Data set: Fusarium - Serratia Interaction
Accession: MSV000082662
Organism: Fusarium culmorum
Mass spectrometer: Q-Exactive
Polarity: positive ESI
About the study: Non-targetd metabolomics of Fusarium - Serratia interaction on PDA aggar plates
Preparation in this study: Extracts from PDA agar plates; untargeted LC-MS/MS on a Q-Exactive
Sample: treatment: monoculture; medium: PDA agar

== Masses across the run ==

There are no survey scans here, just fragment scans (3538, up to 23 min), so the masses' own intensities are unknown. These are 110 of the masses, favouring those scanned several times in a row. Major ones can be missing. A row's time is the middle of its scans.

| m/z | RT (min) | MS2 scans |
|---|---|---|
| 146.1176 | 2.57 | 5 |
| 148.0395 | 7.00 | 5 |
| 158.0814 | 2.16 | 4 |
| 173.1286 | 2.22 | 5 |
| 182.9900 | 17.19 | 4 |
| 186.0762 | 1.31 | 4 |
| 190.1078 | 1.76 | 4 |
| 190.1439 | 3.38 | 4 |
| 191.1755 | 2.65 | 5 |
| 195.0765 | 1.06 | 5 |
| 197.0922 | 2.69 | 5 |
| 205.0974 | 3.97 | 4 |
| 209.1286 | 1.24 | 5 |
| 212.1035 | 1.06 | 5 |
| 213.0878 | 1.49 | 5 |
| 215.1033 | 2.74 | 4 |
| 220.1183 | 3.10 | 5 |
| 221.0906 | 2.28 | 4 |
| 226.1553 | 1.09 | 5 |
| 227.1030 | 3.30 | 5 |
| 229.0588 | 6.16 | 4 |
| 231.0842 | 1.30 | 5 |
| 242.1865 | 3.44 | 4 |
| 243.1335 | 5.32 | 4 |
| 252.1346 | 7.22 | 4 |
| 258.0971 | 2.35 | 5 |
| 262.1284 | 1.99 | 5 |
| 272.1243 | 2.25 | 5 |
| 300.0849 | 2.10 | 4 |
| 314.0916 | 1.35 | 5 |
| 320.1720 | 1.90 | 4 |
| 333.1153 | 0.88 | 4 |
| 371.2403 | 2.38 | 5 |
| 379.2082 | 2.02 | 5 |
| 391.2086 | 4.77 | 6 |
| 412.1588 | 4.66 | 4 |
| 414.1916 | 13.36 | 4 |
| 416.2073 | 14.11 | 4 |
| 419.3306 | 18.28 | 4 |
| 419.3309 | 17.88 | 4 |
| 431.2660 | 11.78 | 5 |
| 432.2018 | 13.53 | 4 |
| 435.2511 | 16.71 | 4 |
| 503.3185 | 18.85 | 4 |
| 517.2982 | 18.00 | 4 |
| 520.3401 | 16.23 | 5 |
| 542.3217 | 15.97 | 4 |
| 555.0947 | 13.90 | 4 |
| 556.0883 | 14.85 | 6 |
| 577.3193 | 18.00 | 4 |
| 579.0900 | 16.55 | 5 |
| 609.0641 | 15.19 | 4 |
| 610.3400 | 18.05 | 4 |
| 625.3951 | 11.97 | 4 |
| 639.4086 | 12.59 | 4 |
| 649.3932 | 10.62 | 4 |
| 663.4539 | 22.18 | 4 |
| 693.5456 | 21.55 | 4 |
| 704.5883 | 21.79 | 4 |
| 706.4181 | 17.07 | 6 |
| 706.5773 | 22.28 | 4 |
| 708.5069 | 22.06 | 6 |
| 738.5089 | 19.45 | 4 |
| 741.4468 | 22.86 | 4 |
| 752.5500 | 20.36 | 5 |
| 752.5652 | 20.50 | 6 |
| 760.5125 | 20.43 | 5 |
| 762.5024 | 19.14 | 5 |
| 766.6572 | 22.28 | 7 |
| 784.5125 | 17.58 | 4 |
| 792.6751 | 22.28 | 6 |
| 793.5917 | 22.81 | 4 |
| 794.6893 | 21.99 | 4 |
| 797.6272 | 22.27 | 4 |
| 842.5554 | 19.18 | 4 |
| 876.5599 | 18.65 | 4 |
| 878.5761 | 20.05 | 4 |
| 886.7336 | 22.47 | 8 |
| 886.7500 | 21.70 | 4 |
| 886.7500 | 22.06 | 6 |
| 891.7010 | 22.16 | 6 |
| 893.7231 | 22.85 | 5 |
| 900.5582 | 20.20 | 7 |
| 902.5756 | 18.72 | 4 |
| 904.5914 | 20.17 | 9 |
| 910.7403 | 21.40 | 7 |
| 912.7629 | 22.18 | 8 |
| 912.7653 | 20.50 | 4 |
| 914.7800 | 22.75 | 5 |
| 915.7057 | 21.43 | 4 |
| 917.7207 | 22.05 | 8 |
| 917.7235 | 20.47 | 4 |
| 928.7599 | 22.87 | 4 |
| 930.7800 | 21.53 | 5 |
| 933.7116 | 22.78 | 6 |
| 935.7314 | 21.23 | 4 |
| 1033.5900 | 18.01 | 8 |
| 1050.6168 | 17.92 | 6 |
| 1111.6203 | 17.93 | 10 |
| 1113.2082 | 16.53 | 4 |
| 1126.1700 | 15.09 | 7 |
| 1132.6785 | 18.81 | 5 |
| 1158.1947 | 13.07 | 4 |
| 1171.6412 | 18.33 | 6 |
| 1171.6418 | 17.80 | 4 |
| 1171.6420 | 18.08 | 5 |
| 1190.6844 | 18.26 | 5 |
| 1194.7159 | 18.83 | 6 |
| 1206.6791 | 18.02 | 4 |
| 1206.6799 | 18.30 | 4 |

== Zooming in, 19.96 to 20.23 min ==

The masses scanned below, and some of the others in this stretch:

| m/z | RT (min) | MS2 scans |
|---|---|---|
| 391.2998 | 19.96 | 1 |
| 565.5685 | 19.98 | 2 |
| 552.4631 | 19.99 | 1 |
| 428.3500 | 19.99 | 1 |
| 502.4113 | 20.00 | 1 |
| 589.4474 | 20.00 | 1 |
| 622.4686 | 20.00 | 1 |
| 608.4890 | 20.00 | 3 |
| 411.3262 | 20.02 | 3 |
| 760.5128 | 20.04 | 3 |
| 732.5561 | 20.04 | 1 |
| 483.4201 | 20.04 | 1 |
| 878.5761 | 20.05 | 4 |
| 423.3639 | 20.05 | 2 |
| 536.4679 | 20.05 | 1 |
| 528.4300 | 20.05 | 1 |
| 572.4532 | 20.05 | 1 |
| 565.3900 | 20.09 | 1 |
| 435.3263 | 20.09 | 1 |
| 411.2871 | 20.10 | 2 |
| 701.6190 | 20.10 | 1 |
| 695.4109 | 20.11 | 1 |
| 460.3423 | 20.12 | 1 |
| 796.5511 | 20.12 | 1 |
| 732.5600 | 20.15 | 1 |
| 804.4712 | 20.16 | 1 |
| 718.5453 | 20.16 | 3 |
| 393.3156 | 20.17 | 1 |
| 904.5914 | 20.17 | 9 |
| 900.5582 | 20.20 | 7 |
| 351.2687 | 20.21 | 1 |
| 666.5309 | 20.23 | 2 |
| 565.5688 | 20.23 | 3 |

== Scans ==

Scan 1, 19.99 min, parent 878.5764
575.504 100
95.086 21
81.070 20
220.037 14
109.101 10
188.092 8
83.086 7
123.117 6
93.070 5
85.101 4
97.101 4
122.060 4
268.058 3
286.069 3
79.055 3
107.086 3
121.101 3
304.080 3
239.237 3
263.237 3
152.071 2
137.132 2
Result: [M+H]+ of C45H84NO13P; a weak lead is CCCCCC=CCC=CCCCCCCCC(=O)OC(COC(=O)CCCCCCCCCCCCCCC)COP(=O)(O)OCCNCC1(O)OCC(O)C(O)C1O or something close to it. A better scan would help confirm this. Confidence 0.59.
Assigned peaks: 575.504 = C37H67O4+; 220.037 = C7H11NO5P+; 188.092 = C8H14NO4+; 123.117 = C9H15+; 109.101 = C8H13+; 95.086 = C7H11+; 93.070 = C7H9+; 85.101 = C6H13+; 83.086 = C6H11+; 81.070 = C6H9+

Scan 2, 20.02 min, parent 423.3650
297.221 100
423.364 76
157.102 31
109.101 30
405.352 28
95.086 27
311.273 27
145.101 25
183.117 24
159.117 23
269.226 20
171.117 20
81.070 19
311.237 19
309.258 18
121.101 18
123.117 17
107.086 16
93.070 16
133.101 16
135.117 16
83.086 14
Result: Composition C30H47O+; not identified further. Confidence 0.99.
Assigned peaks: 423.364 = precursor; 405.352 = C30H45+ loss of H2O; 311.273 = C23H35+ loss of C7H12O; 311.237 = C22H31O+ loss of C8H16; 309.258 = C23H33+ loss of C7H14O; 297.221 = C21H29O+ loss of C9H18; 269.226 = C20H29+ loss of C10H18O; 183.117 = C14H15+; 171.117 = C13H15+; 159.117 = C12H15+; 157.102 = C12H13+; 145.101 = C11H13+; 135.117 = C10H15+; 133.101 = C10H13+; 123.117 = C9H15+; 121.101 = C9H13+; 109.101 = C8H13+; 107.086 = C8H11+; 95.086 = C7H11+; 93.070 = C7H9+; 83.086 = C6H11+; 81.070 = C6H9+

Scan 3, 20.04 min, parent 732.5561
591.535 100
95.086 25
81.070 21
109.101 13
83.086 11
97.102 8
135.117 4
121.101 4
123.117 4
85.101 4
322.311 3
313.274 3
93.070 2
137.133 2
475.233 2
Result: Level 3: PE 35:1 | C40H78NO8P | [M+H]+. Sum composition; the individual chains are not resolved.
Assigned peaks: 591.535 = C38H71O4+ loss of C2H8NO4P; 109.101 = C8H13+; 97.102 = C7H13+; 95.086 = C7H11+; 83.086 = C6H11+; 81.070 = C6H9+

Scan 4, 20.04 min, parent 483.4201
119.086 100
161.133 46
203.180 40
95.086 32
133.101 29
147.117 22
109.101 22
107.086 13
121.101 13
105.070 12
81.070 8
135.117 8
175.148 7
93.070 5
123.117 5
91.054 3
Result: Ion formula probably C33H55O2+. Confidence 0.71.
Assigned peaks: 203.180 = C15H23+; 175.148 = C13H19+; 161.133 = C12H17+; 147.117 = C11H15+; 135.117 = C10H15+; 133.101 = C10H13+; 123.117 = C9H15+; 121.101 = C9H13+; 119.086 = C9H11+; 109.101 = C8H13+; 107.086 = C8H11+; 105.070 = C8H9+; 95.086 = C7H11+; 93.070 = C7H9+; 81.070 = C6H9+

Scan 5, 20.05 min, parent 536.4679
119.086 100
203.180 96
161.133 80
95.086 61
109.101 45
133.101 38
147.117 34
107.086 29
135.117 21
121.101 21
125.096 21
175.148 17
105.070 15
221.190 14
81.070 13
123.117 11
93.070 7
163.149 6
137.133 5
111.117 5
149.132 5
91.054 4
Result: Likely formula C33H58O4 ([M+NH4]+, ion C33H62NO4+). Confidence 0.98.
Assigned peaks: 221.190 = C15H25O+; 203.180 = C15H23+; 175.148 = C13H19+; 163.149 = C12H19+; 161.133 = C12H17+; 149.132 = C11H17+; 147.117 = C11H15+; 137.133 = C10H17+; 135.117 = C10H15+; 133.101 = C10H13+; 125.096 = C8H13O+; 123.117 = C9H15+; 121.101 = C9H13+; 119.086 = C9H11+; 111.117 = C8H15+; 109.101 = C8H13+; 107.086 = C8H11+; 105.070 = C8H9+; 95.086 = C7H11+; 93.070 = C7H9+; 81.070 = C6H9+

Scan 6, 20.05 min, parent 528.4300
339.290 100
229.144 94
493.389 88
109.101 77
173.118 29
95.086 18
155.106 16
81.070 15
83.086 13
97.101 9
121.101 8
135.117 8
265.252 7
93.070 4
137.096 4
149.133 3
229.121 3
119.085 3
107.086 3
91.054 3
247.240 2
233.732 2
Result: Likely formula C30H54O6 ([M+NH4]+, ion C30H58NO6+). Confidence 1.00.
Assigned peaks: 493.389 = C30H53O5+ loss of H2O + NH3; 339.290 = C21H39O3+ loss of C9H19NO3; 265.252 = C18H33O+; 229.144 = C12H21O4+; 173.118 = C9H17O3+; 155.106 = C9H15O2+; 135.117 = C10H15+; 121.101 = C9H13+; 109.101 = C8H13+; 97.101 = C7H13+; 95.086 = C7H11+; 93.070 = C7H9+; 83.086 = C6H11+; 81.070 = C6H9+

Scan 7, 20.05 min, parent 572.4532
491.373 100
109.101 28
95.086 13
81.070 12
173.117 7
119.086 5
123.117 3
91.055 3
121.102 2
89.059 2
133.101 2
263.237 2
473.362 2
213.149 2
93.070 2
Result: Ion formula probably C32H62NO7+. Confidence 0.56.
Assigned peaks: 491.373 = C30H51O5+; 173.117 = C9H17O3+; 119.086 = C9H11+; 109.101 = C8H13+; 95.086 = C7H11+; 81.070 = C6H9+

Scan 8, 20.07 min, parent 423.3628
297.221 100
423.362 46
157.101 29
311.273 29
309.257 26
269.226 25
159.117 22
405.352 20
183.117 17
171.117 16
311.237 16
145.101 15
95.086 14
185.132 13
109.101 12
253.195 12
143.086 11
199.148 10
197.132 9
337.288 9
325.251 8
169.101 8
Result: Composition C30H47O+; not identified further. Confidence 0.99.
Assigned peaks: 423.362 = precursor; 405.352 = C30H45+ loss of H2O; 337.288 = C25H37+ loss of C5H10O; 311.273 = C23H35+ loss of C7H12O; 311.237 = C22H31O+ loss of C8H16; 309.257 = C23H33+ loss of C7H14O; 297.221 = C21H29O+ loss of C9H18; 269.226 = C20H29+ loss of C10H18O; 253.195 = C19H25+ loss of C11H22O; 199.148 = C15H19+; 197.132 = C15H17+; 185.132 = C14H17+; 183.117 = C14H15+; 171.117 = C13H15+; 169.101 = C13H13+; 159.117 = C12H15+; 157.101 = C12H13+; 145.101 = C11H13+; 143.086 = C11H11+; 109.101 = C8H13+; 95.086 = C7H11+

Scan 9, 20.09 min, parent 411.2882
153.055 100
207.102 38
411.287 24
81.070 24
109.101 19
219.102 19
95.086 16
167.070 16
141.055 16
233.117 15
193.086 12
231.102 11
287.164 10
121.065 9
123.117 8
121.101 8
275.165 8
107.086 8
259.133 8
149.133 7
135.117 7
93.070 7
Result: Composition C27H39O3+; not identified further. A better scan would help confirm this. Confidence 0.94.
Assigned peaks: 411.287 = precursor; 287.164 = C18H23O3+ loss of C9H16; 275.165 = C17H23O3+ loss of C10H16; 259.133 = C16H19O3+ loss of C11H20; 233.117 = C14H17O3+ loss of C13H22; 231.102 = C14H15O3+ loss of C13H24; 219.102 = C13H15O3+ loss of C14H24; 207.102 = C12H15O3+; 193.086 = C11H13O3+; 167.070 = C9H11O3+; 153.055 = C8H9O3+; 149.133 = C11H17+; 141.055 = C7H9O3+; 135.117 = C10H15+; 123.117 = C9H15+; 121.101 = C9H13+; 121.065 = C8H9O+; 109.101 = C8H13+; 107.086 = C8H11+; 95.086 = C7H11+; 93.070 = C7H9+; 81.070 = C6H9+

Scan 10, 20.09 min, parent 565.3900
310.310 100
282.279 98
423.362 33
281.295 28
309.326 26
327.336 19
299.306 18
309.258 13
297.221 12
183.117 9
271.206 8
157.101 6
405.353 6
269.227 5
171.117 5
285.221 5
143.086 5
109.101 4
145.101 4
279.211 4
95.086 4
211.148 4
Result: By mass alone: 171.117 C13H15+, 157.101 C12H13+.

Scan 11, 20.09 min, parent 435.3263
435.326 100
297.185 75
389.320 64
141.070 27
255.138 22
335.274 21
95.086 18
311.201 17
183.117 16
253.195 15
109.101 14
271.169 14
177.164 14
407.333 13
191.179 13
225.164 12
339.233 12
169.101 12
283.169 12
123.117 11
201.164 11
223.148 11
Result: Composition C30H43O2+; not identified further. Confidence 1.00.
Assigned peaks: 435.326 = precursor; 407.333 = C29H43O+ loss of CO; 389.320 = C29H41+ loss of CH2O2; 339.233 = C23H31O2+ loss of C7H12; 335.274 = C25H35+ loss of C5H8O2; 311.201 = C21H27O2+ loss of C9H16; 297.185 = C20H25O2+ loss of C10H18; 283.169 = C19H23O2+ loss of C11H20; 271.169 = C18H23O2+ loss of C12H20; 255.138 = C17H19O2+ loss of C13H24; 253.195 = C19H25+ loss of C11H18O2; 225.164 = C17H21+; 223.148 = C17H19+; 201.164 = C15H21+; 191.179 = C14H23+; 183.117 = C14H15+; 177.164 = C13H21+; 169.101 = C13H13+; 141.070 = C11H9+; 123.117 = C9H15+; 109.101 = C8H13+; 95.086 = C7H11+

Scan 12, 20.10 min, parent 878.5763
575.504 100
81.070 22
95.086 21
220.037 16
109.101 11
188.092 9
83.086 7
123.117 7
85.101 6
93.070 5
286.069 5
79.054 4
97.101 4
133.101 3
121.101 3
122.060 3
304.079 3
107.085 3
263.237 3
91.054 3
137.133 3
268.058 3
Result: [M+H]+ of C45H84NO13P; a weak lead is CCCCCC=CCC=CCCCCCCCC(=O)OC(COC(=O)CCCCCCCCCCCCCCC)COP(=O)(O)OCCNCC1(O)OCC(O)C(O)C1O or something close to it. A better scan would help confirm this. Confidence 0.59.
Assigned peaks: 575.504 = C37H67O4+; 286.069 = C8H17NO8P+; 220.037 = C7H11NO5P+; 188.092 = C8H14NO4+; 123.117 = C9H15+; 109.101 = C8H13+; 97.101 = C7H13+; 95.086 = C7H11+; 93.070 = C7H9+; 85.101 = C6H13+; 83.086 = C6H11+; 81.070 = C6H9+; 79.054 = C6H7+

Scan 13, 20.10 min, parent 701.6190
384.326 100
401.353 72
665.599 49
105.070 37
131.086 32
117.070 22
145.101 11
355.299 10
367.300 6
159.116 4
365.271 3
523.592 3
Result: [M+H]+ of C44H80N2O4; a weak lead is CCCCCCC(O)CCCCCCCCCCC(=O)NCc1cccc(CNC(=O)CCCCCCCCCCC(O)CCCCCC)c1 or something close to it. Confidence 0.53.
Assigned peaks: 665.599 = C44H77N2O2+ loss of 2 H2O; 401.353 = C26H45N2O+; 384.326 = C26H42NO+; 367.300 = C26H39O+; 355.299 = C25H39O+; 145.101 = C11H13+; 131.086 = C10H11+; 117.070 = C9H9+; 105.070 = C8H9+

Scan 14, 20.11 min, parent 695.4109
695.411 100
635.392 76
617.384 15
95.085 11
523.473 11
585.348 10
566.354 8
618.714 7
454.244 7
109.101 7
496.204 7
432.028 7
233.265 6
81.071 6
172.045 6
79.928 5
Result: By mass alone: 109.101 C8H13+, 95.085 C7H11+, 81.071 C6H9+.

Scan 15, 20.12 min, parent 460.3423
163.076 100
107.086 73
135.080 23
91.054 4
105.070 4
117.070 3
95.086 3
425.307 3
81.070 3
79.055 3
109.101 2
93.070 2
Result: Composition C28H46NO4+; not identified further. Confidence 0.99.
Assigned peaks: 163.076 = C10H11O2+; 135.080 = C9H11O+; 107.086 = C8H11+

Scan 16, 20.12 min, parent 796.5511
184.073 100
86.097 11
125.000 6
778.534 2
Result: Likely formula C44H78NO9P ([M+H]+, ion C44H79NO9P+). Confidence 0.79.
Assigned peaks: 184.073 = C5H15NO4P+; 125.000 = C2H6O4P+; 86.097 = C5H12N+

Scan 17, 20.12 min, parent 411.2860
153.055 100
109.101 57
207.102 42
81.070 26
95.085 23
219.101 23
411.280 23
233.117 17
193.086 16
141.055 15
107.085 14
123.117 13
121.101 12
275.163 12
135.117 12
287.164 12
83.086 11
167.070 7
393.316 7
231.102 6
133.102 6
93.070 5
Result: By mass alone: 153.055 C8H9O3+, 135.117 C10H15+, 133.102 C10H13+, 123.117 C9H15+, 121.101 C9H13+, 109.101 C8H13+, 107.085 C8H11+, 95.085 C7H11+, 93.070 C7H9+, 83.086 C6H11+, 81.070 C6H9+.

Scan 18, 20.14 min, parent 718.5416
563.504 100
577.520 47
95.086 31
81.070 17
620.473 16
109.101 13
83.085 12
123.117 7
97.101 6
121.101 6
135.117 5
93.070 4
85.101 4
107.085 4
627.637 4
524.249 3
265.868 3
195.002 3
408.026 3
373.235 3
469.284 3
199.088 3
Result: PE 34:1, C39H76NO8P, [M+H]+; phosphatidylethanolamine by its class-specific fragments. Sum composition; the individual chains are not resolved.
Assigned peaks: 577.520 = C37H69O4+ loss of C2H8NO4P; 563.504 = C36H67O4+ loss of C3H10NO4P; 135.117 = C10H15+; 123.117 = C9H15+; 121.101 = C9H13+; 109.101 = C8H13+; 97.101 = C7H13+; 95.086 = C7H11+; 93.070 = C7H9+; 85.101 = C6H13+; 83.085 = C6H11+; 81.070 = C6H9+

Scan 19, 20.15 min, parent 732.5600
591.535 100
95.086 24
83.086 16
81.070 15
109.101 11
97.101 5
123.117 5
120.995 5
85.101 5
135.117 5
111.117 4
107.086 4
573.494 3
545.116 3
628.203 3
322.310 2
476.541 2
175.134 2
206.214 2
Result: By mass alone: 109.101 C8H13+, 97.101 C7H13+, 95.086 C7H11+, 83.086 C6H11+, 81.070 C6H9+. Ranked ion formulas (unconfirmed): C40H78NO10+ 0.43.

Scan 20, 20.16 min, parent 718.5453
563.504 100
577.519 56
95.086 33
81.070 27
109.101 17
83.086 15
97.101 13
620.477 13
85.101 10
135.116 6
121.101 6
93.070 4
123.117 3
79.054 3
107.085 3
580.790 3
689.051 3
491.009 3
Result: Ranked ion formulas (unconfirmed): C39H76NO10+ 0.77. Under C39H76NO10+: assigned product ions: 577.519 C37H69O4+, 563.504 C36H67O4+, 135.116 C10H15+, 121.101 C9H13+, 109.101 C8H13+, 97.101 C7H13+, 95.086 C7H11+, 93.070 C7H9+, 85.101 C6H13+, 83.086 C6H11+, 81.070 C6H9+.

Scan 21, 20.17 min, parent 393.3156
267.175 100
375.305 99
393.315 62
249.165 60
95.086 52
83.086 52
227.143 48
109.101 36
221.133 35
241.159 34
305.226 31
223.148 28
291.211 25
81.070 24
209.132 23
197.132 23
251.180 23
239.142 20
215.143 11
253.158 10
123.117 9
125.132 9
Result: Composition C28H41O+; not identified further. Confidence 1.00.
Assigned peaks: 393.315 = precursor; 375.305 = C28H39+ loss of H2O; 305.226 = C23H29+ loss of C5H12O; 291.211 = C22H27+ loss of C6H14O; 267.175 = C19H23O+ loss of C9H18; 253.158 = C18H21O+ loss of C10H20; 251.180 = C19H23+ loss of C9H18O; 249.165 = C19H21+ loss of C9H20O; 241.159 = C17H21O+ loss of C11H20; 239.142 = C17H19O+ loss of C11H22; 227.143 = C16H19O+ loss of C12H22; 223.148 = C17H19+ loss of C11H22O; 221.133 = C17H17+ loss of C11H24O; 215.143 = C15H19O+ loss of C13H22; 209.132 = C16H17+ loss of C12H24O; 197.132 = C15H17+ loss of C13H24O; 125.132 = C9H17+; 123.117 = C9H15+; 109.101 = C8H13+; 95.086 = C7H11+; 83.086 = C6H11+; 81.070 = C6H9+

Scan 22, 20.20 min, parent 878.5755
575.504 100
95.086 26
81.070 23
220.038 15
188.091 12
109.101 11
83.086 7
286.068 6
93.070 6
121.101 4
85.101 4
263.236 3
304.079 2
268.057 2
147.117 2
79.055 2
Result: [M+H]+ of C45H84NO13P; a weak lead is CCCCCC=CCC=CCCCCCCCC(=O)OC(COC(=O)CCCCCCCCCCCCCCC)COP(=O)(O)OCCNCC1(O)OCC(O)C(O)C1O or something close to it. A better scan would help confirm this. Confidence 0.58.
Assigned peaks: 575.504 = C37H67O4+; 286.068 = C8H17NO8P+; 220.038 = C7H11NO5P+; 188.091 = C8H14NO4+; 109.101 = C8H13+; 95.086 = C7H11+; 93.070 = C7H9+; 83.086 = C6H11+; 81.070 = C6H9+

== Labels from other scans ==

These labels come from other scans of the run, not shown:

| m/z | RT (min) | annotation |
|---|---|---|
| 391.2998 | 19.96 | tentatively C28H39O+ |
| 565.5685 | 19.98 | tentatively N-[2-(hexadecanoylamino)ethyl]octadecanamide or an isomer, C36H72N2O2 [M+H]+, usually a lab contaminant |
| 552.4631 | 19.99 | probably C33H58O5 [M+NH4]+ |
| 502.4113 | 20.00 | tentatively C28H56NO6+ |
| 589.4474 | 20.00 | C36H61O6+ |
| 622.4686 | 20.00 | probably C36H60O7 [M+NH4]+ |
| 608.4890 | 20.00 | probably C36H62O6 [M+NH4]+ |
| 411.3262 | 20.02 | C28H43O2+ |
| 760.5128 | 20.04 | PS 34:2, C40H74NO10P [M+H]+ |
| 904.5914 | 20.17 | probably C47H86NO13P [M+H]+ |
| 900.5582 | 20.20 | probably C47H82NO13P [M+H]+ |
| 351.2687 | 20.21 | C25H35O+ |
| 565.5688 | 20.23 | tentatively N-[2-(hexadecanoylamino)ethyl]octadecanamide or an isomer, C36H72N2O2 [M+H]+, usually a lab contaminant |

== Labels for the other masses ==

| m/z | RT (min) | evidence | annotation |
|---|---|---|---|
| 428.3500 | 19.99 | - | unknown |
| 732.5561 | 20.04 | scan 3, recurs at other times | PE 35:1, C40H78NO8P [M+H]+ (perhaps background, or a peak's tail) |
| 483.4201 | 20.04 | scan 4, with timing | probably [M+H-2H2O]+ of the molecule that gives 536.4679 (C33H58O4) |
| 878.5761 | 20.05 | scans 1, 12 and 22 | tentatively CCCCCC=CCC=CCCCCCCCC(=O)OC(COC(=O)CCCCCCCCCCCCCCC)COP(=O)(O)OCCNCC1(O)OCC(O)C(O)C1O or an isomer, C45H84NO13P [M+H]+ |
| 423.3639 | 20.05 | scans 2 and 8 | C30H47O+ |
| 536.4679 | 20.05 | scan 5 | probably C33H58O4 [M+NH4]+ |
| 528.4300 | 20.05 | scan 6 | probably C30H54O6 [M+NH4]+ |
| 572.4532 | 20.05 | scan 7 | tentatively C32H62NO7+ |
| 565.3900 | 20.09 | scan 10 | unknown |
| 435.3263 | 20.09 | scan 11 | C30H43O2+ |
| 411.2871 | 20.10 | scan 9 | probably C27H39O3+ |
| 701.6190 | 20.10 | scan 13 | tentatively CCCCCCC(O)CCCCCCCCCCC(=O)NCc1cccc(CNC(=O)CCCCCCCCCCC(O)CCCCCC)c1 or an isomer, C44H80N2O4 [M+H]+, usually a lab contaminant |
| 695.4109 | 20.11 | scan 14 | unknown |
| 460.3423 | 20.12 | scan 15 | C28H46NO4+ |
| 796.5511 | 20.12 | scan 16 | probably C44H78NO9P [M+H]+ |
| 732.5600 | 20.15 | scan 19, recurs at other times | unknown (perhaps background, or a peak's tail) |
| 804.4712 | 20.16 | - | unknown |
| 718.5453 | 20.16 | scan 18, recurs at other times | PE 34:1, C39H76NO8P [M+H]+ (perhaps background, or a peak's tail) |
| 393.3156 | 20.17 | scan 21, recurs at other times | C28H41O+ (perhaps background, or a peak's tail) |
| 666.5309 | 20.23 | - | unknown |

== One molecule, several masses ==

- At 20.05 min, 2 masses probably come from one molecule, C33H58O4: 536.4679 [M+NH4]+ and 483.4201 [M+H-2H2O]+.